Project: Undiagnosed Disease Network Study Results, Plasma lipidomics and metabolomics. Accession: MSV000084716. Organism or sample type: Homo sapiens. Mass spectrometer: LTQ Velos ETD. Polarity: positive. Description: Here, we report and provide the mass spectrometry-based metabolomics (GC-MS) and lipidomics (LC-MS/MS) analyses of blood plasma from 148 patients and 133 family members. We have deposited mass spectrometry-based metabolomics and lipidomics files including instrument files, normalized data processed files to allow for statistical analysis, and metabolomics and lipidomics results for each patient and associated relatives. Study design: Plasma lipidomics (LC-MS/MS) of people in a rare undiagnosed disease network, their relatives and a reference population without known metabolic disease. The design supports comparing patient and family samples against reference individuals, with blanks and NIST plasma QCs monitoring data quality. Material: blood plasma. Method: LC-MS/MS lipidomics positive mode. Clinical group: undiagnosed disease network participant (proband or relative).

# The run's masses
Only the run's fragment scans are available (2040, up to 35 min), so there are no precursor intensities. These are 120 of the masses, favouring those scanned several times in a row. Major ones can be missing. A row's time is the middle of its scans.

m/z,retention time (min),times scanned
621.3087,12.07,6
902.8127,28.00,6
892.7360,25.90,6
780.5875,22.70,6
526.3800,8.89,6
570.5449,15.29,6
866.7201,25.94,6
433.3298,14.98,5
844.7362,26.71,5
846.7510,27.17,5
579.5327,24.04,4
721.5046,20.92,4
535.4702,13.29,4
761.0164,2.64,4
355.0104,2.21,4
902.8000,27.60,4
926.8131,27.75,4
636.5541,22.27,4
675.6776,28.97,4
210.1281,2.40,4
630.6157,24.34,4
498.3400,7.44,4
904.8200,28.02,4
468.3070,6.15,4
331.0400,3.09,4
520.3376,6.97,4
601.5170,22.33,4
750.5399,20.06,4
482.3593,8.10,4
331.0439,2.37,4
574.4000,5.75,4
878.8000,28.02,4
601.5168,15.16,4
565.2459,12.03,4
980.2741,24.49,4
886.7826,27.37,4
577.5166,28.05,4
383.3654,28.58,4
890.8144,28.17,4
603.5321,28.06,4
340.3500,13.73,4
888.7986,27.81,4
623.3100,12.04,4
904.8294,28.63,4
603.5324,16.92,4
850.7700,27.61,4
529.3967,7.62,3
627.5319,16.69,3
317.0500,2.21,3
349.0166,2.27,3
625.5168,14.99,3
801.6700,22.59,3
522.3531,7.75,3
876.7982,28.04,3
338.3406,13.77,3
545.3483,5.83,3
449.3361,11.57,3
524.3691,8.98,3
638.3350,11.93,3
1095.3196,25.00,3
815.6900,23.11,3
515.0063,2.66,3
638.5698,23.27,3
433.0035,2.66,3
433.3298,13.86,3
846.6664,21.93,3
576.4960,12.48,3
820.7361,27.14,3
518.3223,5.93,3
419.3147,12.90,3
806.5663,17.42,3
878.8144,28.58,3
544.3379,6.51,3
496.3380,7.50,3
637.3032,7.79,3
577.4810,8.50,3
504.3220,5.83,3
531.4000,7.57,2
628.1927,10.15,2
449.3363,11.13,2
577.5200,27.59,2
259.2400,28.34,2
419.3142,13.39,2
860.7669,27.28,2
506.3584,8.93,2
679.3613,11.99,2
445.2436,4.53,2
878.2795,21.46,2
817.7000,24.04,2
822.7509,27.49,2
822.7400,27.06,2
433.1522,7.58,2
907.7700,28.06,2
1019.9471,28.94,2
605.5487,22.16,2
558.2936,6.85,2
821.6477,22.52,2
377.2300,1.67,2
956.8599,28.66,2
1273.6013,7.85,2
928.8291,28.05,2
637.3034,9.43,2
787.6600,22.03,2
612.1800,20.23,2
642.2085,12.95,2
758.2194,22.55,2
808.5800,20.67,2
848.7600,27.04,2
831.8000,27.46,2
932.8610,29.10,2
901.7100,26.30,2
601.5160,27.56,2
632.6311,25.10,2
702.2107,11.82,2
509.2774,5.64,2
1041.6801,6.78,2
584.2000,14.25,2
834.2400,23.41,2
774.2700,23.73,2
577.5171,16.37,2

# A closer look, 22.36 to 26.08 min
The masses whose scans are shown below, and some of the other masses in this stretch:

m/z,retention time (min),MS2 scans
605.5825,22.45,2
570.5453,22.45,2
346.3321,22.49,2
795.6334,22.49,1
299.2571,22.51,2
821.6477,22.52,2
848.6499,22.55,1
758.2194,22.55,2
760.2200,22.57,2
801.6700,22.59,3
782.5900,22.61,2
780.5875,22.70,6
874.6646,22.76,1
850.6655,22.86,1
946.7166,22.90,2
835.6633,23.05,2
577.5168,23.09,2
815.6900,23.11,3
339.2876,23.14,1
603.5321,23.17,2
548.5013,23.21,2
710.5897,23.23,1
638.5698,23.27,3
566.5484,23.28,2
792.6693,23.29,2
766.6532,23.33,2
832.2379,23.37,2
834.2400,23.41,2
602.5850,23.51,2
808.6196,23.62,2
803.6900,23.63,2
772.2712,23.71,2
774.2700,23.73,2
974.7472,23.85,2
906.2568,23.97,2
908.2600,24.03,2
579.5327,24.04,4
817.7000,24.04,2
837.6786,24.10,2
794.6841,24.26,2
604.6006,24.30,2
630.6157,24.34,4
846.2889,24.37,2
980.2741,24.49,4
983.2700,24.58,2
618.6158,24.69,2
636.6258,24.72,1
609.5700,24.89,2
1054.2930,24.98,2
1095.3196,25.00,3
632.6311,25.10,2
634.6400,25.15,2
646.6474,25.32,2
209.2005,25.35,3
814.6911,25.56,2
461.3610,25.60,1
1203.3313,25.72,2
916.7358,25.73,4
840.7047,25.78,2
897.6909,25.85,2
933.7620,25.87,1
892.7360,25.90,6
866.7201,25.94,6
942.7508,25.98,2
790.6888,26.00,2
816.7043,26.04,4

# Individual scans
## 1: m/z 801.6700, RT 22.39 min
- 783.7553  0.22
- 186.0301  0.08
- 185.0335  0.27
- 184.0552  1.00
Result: Best ion formula, uncertain: C46H92N2O6P+. What was isolated is the M+2 isotope of that ion.

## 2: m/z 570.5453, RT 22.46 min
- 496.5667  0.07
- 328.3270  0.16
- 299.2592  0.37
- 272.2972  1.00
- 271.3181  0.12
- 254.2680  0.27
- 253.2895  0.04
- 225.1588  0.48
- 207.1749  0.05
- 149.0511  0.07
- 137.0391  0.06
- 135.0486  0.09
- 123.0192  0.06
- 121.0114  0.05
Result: Best ion formula, uncertain: C35H72NO4+. This scan alone may not settle the call.

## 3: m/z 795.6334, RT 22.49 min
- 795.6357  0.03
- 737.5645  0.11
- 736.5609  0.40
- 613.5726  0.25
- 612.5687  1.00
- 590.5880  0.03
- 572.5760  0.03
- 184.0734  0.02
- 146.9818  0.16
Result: Ion C44H89N2NaO6P+, likely [M+Na]+ of C44H89N2O6P; structure open. Confidence 0.78. Class: Sphingolipids.
Peak assignments: m/z 795.6357 C44H89N2NaO6P+ (precursor) | m/z 736.5609 C41H80NNaO6P+ | m/z 146.9818 C2H5NaO4P+

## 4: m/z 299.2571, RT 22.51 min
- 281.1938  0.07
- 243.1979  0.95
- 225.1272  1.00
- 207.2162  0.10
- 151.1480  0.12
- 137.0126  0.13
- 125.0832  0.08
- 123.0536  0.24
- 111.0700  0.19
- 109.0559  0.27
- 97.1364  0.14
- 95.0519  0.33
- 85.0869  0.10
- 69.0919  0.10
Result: Best ion formula, uncertain: C18H35O3+. Some main peaks are unassigned, so the spectrum may be mixed.

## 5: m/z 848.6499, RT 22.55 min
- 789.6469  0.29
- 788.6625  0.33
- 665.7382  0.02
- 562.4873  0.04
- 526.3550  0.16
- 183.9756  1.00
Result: Best ion formula, uncertain: C50H91NO7P+. This scan alone may not settle the call. Confidence 0.82.

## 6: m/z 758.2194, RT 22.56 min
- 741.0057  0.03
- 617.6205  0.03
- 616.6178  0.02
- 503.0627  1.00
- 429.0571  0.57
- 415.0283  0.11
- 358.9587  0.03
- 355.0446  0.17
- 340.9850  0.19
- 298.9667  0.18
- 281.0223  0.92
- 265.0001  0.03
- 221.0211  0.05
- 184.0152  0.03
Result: Likely siloxane background ion. This scan alone may not settle the call. Confidence 0.93.

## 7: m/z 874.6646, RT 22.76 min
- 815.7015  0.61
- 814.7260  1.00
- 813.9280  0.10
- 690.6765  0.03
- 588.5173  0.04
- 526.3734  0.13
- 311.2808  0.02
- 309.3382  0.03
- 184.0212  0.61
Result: Ion formula C52H93NO7P+; adduct and structure open. This scan alone may not settle the call. Some main peaks are unassigned, so the spectrum may be mixed.

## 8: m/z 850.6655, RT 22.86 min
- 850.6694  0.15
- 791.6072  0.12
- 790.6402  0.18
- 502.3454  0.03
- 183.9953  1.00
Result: Tentatively the lipid PC 42:3 (C50H94NO8P, [M+H-H2O]+). This scan alone may not settle the call. Confidence 0.69.

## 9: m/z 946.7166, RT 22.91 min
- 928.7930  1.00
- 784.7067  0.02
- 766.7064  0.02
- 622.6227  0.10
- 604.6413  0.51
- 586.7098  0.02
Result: Ion formula C52H100NO13+; adduct and structure open. This scan alone may not settle the call. Some main peaks are unassigned, so the spectrum may be mixed.

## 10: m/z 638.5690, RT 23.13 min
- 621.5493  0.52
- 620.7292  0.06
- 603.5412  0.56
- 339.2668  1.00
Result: Best ion formula, uncertain: C39H76NO5+.

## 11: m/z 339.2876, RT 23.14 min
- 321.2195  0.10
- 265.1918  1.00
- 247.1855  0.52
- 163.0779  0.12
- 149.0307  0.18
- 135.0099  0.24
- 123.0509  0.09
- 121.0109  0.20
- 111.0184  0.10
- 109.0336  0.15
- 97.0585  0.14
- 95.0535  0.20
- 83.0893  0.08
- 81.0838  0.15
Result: Ion formula C21H39O3+; adduct and structure open. This scan alone may not settle the call. Some main peaks are unassigned, so the spectrum may be mixed.

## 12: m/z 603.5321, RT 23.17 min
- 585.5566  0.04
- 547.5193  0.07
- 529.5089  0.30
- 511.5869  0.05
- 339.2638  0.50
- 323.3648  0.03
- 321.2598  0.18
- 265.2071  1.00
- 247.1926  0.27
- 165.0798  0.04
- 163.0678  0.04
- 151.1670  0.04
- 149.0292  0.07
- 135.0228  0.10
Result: Best ion formula, uncertain: C39H71O4+. This scan alone may not settle the call. Some main peaks are unassigned, so the spectrum may be mixed.

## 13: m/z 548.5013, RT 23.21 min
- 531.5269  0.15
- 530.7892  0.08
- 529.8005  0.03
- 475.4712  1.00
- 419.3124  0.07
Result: Ion formula C35H66NO3+; adduct and structure open. This scan alone may not settle the call.

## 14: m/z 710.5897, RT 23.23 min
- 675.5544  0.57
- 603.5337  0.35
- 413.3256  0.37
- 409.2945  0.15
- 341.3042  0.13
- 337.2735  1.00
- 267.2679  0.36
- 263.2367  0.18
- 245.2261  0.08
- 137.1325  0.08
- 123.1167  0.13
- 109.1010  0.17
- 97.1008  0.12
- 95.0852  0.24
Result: Ion C42H80NO7+, likely [M+NH4]+ of C42H76O7; structure open. Confidence 0.98. Class: Glycerolipids.
Peak assignments: m/z 675.5544 C42H75O6+ | m/z 603.5337 C39H71O4+ | m/z 413.3256 C24H45O5+ | m/z 409.2945 C24H41O5+ | m/z 341.3042 C21H41O3+ | m/z 337.2735 C21H37O3+ | m/z 267.2679 C18H35O+ | m/z 263.2367 C18H31O+ | m/z 245.2261 C18H29+ | m/z 137.1325 C10H17+ | m/z 123.1167 C9H15+ | m/z 109.1010 C8H13+ | m/z 97.1008 C7H13+ | m/z 95.0852 C7H11+

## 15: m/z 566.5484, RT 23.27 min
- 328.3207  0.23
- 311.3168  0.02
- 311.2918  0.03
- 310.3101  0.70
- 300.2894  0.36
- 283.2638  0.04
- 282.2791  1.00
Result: Ion C36H72NO3+, likely [M+H]+ of C36H71NO3; structure open. Confidence 0.99. Class: Fatty Acyls.
Peak assignments: m/z 328.3207 C20H42NO2+ | m/z 310.3101 C20H40NO+ | m/z 300.2894 C18H38NO2+ | m/z 282.2791 C18H36NO+
Possible structures for C36H71NO3 [M+H]+ (probability): N-hexadecanoyl-N-(2-hydroxyethyl)octadecanamide, CCCCCCCCCCCCCCCCCC(=O)N(CCO)C(=O)CCCCCCCCCCCCCCC (0.06) | CCCCCCCCCCCCCCCCCC(=O)NCCOC(=O)CCCCCCCCCCCCCCC (in silico) (0.03) | CCCCCCCCCCCCCCCCCC(=O)OCCNC(=O)CCCCCCCCCCCCCCC (in silico) (0.03) | not listed (0.88)

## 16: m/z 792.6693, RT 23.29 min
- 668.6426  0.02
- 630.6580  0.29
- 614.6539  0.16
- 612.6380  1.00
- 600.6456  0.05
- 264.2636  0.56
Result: Best ion formula, uncertain: C48H90NO7+. This scan alone may not settle the call.

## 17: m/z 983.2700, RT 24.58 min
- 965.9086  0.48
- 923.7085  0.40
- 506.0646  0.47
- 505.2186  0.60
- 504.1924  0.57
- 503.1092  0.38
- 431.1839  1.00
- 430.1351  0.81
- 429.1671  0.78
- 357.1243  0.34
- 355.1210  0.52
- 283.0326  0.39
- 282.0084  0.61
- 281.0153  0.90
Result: Likely siloxane background ion. This scan alone may not settle the call. Confidence 0.93.

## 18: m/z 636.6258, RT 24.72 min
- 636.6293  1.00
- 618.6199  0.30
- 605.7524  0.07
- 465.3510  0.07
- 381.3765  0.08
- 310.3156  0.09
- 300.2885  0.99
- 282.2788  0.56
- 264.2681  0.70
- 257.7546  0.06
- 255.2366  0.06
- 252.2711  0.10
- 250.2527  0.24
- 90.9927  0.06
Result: Cer 41:1;O2, C41H81NO3, [M+H]+; ceramide by its class-specific fragments.
Peak assignments: m/z 636.6293 C41H82NO3+ (precursor) | m/z 618.6199 C41H80NO2+ | m/z 300.2885 C18H38NO2+ | m/z 282.2788 C18H36NO+ | m/z 264.2681 C18H34N+ | m/z 250.2527 C17H32N+

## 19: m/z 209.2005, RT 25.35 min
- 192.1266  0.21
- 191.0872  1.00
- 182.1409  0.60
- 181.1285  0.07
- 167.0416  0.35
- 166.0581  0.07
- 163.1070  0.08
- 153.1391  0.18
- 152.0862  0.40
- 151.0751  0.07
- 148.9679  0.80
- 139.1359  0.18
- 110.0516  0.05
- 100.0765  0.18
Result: Losses from the precursor: C4H8 to 153.1391. Fragments with one fitting formula: 153.1391 C9H17N2+.

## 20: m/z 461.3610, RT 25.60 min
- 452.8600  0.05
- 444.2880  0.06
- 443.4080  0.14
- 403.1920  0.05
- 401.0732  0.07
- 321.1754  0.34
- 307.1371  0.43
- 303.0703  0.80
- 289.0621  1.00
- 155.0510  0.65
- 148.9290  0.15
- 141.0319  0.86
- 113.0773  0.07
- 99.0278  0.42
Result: Best ion formula, uncertain: C29H49O4+. Another ion of the same compound would help confirm this. Some main peaks are unassigned, so the spectrum may be mixed.

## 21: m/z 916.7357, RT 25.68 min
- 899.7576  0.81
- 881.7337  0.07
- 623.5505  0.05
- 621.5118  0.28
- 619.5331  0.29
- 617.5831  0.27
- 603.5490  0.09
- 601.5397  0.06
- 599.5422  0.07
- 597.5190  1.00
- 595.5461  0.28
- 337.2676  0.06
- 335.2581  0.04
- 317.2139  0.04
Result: Best ion formula, uncertain: C59H98NO6+.

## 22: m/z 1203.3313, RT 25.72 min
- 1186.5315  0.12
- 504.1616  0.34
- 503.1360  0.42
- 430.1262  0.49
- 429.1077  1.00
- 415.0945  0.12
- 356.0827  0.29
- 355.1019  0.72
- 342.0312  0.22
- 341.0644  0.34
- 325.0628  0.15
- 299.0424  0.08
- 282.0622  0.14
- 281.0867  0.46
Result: Likely siloxane background ion. This scan alone may not settle the call. Confidence 0.93.

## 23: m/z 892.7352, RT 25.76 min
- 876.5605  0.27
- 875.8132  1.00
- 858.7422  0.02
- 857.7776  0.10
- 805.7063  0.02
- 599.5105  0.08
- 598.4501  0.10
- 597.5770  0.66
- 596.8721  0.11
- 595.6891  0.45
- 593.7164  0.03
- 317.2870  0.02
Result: Best ion formula, uncertain: C57H98NO6+. This scan alone may not settle the call. Some main peaks are unassigned, so the spectrum may be mixed.

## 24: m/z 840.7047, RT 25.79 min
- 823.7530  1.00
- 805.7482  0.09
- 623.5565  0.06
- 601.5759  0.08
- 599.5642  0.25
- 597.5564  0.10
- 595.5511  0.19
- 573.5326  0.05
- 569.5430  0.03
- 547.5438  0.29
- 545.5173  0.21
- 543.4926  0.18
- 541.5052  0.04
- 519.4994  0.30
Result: Best ion formula, uncertain: C53H94NO6+.

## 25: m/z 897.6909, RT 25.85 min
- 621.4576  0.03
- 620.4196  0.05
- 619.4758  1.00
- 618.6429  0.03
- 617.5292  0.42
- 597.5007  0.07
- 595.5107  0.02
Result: Ion formula C57H94NaO6+; adduct and structure open. This scan alone may not settle the call.

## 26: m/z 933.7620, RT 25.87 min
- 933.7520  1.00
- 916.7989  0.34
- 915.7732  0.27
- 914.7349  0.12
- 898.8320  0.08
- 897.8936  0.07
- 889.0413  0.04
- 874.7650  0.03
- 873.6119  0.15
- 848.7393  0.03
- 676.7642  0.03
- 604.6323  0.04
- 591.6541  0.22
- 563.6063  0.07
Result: Best ion formula, uncertain: C59H101N2O6+. Another ion of the same compound would help confirm this.

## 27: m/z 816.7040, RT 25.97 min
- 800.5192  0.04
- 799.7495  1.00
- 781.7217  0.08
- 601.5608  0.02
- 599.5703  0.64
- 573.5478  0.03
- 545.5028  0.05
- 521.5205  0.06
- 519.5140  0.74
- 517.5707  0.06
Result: Best ion formula, uncertain: C51H94NO6+.

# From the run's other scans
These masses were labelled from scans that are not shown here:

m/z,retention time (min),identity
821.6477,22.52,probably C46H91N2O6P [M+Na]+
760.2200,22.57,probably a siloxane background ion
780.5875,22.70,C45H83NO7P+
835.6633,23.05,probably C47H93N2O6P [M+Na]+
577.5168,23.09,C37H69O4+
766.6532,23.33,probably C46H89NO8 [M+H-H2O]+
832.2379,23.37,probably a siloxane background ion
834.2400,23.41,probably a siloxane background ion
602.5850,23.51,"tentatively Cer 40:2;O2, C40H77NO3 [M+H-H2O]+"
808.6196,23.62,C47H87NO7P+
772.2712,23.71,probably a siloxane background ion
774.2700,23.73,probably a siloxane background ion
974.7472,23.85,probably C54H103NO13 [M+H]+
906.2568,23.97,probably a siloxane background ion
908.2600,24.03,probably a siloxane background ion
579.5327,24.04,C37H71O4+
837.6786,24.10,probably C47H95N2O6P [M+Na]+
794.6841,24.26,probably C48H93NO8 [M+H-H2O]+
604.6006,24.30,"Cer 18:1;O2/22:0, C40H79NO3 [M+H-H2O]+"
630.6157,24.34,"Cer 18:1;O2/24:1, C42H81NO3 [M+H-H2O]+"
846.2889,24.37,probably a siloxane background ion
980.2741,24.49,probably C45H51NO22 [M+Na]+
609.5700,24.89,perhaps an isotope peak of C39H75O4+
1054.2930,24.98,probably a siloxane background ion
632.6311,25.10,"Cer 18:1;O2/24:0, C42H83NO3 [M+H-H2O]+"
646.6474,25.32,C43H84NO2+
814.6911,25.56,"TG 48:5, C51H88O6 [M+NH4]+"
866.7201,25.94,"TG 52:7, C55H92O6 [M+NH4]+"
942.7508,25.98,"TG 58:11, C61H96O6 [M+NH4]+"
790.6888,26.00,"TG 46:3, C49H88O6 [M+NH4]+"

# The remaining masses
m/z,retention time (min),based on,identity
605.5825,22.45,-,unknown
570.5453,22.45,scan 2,tentatively C35H72NO4+
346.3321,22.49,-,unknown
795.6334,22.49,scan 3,probably C44H89N2O6P [M+Na]+
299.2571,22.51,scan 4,tentatively C18H35O3+ (the spectrum may be mixed)
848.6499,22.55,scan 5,tentatively C50H91NO7P+
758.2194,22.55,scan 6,probably a siloxane background ion
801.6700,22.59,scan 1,perhaps an isotope peak of C46H92N2O6P+
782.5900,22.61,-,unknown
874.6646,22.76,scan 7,probably C52H93NO7P+ (the spectrum may be mixed)
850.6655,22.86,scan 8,"tentatively PC 42:3, C50H94NO8P [M+H-H2O]+"
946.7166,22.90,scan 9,probably C52H100NO13+ (the spectrum may be mixed)
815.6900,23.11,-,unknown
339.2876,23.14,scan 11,probably C21H39O3+ (the spectrum may be mixed)
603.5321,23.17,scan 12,tentatively C39H71O4+ (the spectrum may be mixed)
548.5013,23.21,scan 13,probably C35H66NO3+
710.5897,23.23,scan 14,probably C42H76O7 [M+NH4]+
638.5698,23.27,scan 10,tentatively C39H76NO5+
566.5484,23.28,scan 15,probably C36H71NO3 [M+H]+
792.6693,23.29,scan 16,tentatively C48H90NO7+
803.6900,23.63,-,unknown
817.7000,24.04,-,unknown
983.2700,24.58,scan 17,probably a siloxane background ion
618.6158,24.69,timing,probably [M+H-H2O]+ of the molecule that gives 636.6258 (Cer 41:1;O2)
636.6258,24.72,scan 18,"Cer 41:1;O2, C41H81NO3 [M+H]+"
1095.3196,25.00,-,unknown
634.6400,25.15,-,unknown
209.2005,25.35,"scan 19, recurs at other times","unknown (perhaps background, or a peak's tail)"
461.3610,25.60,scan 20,tentatively C29H49O4+ (the spectrum may be mixed)
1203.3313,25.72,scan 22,probably a siloxane background ion
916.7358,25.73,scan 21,tentatively C59H98NO6+
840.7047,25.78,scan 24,tentatively C53H94NO6+
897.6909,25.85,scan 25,probably C57H94NaO6+
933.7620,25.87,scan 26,tentatively C59H101N2O6+
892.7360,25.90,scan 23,tentatively C57H98NO6+ (the spectrum may be mixed)
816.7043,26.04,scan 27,tentatively C51H94NO6+

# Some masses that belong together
- At 24.72 min, 2 masses probably come from one molecule, Cer 41:1;O2 (C41H81NO3): 636.6258 [M+H]+ and 618.6158 [M+H-H2O]+.